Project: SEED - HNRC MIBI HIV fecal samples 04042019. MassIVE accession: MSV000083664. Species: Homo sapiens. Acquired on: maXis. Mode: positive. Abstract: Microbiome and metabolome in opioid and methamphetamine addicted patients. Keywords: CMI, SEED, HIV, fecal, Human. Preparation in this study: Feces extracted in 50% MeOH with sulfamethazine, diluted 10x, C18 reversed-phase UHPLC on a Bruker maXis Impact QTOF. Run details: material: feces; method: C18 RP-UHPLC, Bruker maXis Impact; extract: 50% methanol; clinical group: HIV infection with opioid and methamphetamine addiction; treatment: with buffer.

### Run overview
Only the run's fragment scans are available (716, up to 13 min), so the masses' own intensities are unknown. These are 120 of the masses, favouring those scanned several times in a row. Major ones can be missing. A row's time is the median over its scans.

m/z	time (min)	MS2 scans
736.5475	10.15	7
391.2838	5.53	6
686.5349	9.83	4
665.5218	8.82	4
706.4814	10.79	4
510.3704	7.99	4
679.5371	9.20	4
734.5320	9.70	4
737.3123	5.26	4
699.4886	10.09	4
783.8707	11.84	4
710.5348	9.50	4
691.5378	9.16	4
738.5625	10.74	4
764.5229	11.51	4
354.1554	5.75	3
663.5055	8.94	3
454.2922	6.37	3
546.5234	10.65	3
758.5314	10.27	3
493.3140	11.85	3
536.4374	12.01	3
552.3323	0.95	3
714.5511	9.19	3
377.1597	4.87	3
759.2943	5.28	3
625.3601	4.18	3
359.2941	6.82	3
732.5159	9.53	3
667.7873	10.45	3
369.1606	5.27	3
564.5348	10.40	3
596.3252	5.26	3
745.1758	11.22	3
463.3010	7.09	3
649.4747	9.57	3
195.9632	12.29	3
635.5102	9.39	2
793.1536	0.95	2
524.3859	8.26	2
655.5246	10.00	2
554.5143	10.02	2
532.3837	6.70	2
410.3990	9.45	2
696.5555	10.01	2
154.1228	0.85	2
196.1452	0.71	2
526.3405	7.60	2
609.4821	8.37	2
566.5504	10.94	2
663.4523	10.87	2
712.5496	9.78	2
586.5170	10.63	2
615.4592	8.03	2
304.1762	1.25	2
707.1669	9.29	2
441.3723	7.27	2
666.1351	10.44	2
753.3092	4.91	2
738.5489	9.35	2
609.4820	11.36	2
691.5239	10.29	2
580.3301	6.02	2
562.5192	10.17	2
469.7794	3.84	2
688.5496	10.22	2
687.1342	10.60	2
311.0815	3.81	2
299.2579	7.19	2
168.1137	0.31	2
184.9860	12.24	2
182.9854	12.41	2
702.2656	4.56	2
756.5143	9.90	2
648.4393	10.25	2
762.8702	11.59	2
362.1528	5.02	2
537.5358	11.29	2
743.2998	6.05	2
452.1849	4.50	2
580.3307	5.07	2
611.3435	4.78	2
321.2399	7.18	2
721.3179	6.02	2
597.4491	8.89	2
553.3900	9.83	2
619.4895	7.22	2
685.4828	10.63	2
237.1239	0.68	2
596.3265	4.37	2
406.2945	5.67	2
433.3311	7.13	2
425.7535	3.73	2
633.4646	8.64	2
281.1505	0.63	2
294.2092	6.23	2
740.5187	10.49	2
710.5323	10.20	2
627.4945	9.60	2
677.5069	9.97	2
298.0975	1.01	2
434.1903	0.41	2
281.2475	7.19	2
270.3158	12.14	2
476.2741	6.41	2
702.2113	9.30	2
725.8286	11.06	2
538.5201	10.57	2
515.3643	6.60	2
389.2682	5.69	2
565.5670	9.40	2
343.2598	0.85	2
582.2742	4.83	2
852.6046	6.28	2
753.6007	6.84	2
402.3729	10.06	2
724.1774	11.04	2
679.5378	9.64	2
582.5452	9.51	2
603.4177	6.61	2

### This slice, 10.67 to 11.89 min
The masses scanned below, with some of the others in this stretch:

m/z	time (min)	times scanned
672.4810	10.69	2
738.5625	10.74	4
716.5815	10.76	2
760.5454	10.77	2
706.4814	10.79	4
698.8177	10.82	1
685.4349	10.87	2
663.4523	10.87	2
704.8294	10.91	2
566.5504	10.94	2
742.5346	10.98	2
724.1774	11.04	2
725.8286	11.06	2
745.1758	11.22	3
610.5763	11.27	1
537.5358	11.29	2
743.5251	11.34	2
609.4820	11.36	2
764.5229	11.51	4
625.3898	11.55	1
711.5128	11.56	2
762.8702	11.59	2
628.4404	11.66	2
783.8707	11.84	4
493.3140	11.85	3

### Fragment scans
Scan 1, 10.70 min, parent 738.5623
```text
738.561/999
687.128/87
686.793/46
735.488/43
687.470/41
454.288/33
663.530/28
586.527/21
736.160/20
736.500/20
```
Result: Best ion formula, uncertain: C44H77NNaO6+. This ion alone may not settle the call.

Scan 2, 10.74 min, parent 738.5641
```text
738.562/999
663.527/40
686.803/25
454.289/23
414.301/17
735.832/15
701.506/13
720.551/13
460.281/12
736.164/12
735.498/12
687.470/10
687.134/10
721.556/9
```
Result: Best ion formula, uncertain: C44H77NNaO6+. This ion alone may not settle the call.

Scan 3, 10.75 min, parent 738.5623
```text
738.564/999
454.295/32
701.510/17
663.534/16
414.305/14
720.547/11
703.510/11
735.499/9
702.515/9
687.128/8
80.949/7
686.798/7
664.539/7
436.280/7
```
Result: Best ion formula, uncertain: C44H77NNaO6+. This ion alone may not settle the call.

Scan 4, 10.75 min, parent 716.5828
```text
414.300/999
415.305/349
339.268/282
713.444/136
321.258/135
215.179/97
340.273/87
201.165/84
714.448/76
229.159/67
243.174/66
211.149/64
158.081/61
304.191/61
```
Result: Tentatively CCCCCCCCCCCCCCCCCC(=O)OC1CCC2(C)C(CCC3C2CC(O)C2(C)C(C(C)CCC(=O)NCC(=O)O)CCC32)C1 or a related isomer (C44H77NO6, [M+H]+). Likely class: Steroids and steroid derivatives.
Peaks:
  414.300: C26H40NO3+
  339.268: C24H35O+
  321.258: C24H33+
  304.191: C18H26NO3+
  243.174: C17H23O+
  229.159: C16H21O+
  215.179: C16H23+
  158.081: C7H12NO3+

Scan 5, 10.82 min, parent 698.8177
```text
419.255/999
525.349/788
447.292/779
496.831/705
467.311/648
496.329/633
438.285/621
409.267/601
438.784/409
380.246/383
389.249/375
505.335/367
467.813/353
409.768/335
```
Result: Not annotated.

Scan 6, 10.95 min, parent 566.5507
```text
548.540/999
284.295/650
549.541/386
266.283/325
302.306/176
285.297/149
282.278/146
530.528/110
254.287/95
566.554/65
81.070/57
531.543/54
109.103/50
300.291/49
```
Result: A weak lead: Cer 36:1;O2, C36H71NO3, [M+H]+.
Peaks:
  566.554: C36H72NO3+ (precursor)
  548.540: C36H70NO2+ (loss of H2O)
  530.528: C36H68NO+ (loss of 2 H2O)
  302.306: C18H40NO2+
  300.291: C18H38NO2+
  284.295: C18H38NO+
  282.278: C18H36NO+
  266.283: C18H36N+
  81.070: C6H9+

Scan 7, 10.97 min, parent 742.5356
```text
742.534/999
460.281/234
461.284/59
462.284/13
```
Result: Best ion formula, uncertain: C46H73NNaO5+. This ion alone may not settle the call.
Peaks:
  742.534: C46H73NNaO5+ (precursor)
  460.281: C28H39NNaO3+

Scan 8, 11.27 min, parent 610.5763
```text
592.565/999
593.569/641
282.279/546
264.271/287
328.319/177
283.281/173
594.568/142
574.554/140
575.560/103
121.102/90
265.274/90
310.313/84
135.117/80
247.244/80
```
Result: Losses from the precursor: H2O to 592.565, 2 H2O to 574.554. Low-mass fragments fit 135.117 C10H15+.

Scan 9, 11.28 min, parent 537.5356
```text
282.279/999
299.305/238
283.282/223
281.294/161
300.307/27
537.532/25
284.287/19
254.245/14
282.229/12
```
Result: Tentatively N-[2-(hexadecanoylamino)ethyl]hexadecanamide, CCCCCCCCCCCCCCCC(=O)NCCNC(=O)CCCCCCCCCCCCCCC or a related isomer (C34H68N2O2, [M+H]+). Likely class: Fatty Acyls.
Peaks:
  537.532: C34H69N2O2+ (precursor)
  299.305: C18H39N2O+
  282.279: C18H36NO+
  281.294: C18H37N2+

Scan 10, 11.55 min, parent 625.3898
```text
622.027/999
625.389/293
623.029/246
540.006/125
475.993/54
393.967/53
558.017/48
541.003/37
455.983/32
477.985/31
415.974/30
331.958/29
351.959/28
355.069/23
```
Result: Ion formula C32H58NaO10+; adduct and structure open. This ion alone may not settle the call. Some main peaks are unassigned, so the spectrum may be mixed.

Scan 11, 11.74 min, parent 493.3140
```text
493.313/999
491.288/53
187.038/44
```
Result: Ion formula C26H46NaO7+; adduct and structure open. This ion alone may not settle the call.

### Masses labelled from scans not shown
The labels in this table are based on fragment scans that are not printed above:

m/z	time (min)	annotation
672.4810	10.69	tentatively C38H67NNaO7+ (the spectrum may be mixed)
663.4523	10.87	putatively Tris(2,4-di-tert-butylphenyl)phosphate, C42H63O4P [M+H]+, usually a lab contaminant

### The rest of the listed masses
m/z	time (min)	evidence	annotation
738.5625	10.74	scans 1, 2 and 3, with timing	probably [M+Na]+ of the molecule that gives 716.5815 (C44H77NO6)
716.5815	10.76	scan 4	tentatively CCCCCCCCCCCCCCCCCC(=O)OC1CCC2(C)C(CCC3C2CC(O)C2(C)C(C(C)CCC(=O)NCC(=O)O)CCC32)C1 or an isomer, C44H77NO6 [M+H]+
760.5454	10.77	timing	probably [M+2Na-H]+ of the molecule that gives 716.5815 (C44H77NO6)
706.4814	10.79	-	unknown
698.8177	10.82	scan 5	unknown
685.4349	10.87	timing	probably [M+Na]+ of the molecule that gives 663.4523 (putatively Tris(2,4-di-tert-butylphenyl)phosphate), usually a lab contaminant
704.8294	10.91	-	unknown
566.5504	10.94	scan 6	tentatively Cer 36:1;O2, C36H71NO3 [M+H]+
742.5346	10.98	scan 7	tentatively C46H73NNaO5+
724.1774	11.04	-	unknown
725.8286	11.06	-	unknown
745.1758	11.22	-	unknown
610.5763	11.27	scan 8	unknown
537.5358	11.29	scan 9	tentatively N-[2-(hexadecanoylamino)ethyl]hexadecanamide or an isomer, C34H68N2O2 [M+H]+, usually a lab contaminant
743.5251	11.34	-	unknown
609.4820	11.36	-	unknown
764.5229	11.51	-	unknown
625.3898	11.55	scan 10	probably C32H58NaO10+ (the spectrum may be mixed)
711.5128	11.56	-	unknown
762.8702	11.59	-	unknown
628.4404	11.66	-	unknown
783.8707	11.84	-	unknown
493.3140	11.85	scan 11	probably C26H46NaO7+

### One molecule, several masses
- At 10.76 min, 3 masses probably come from one molecule, tentatively CCCCCCCCCCCCCCCCCC(=O)OC1CCC2(C)C(CCC3C2CC(O)C2(C)C(C(C)CCC(=O)NCC(=O)O)CCC32)C1 or an isomer (C44H77NO6): 716.5815 [M+H]+, 738.5625 [M+Na]+ and 760.5454 [M+2Na-H]+.
- At 10.87 min, 2 masses probably come from one molecule, putatively Tris(2,4-di-tert-butylphenyl)phosphate (C42H63O4P), usually a lab contaminant: 663.4523 [M+H]+ and 685.4349 [M+Na]+.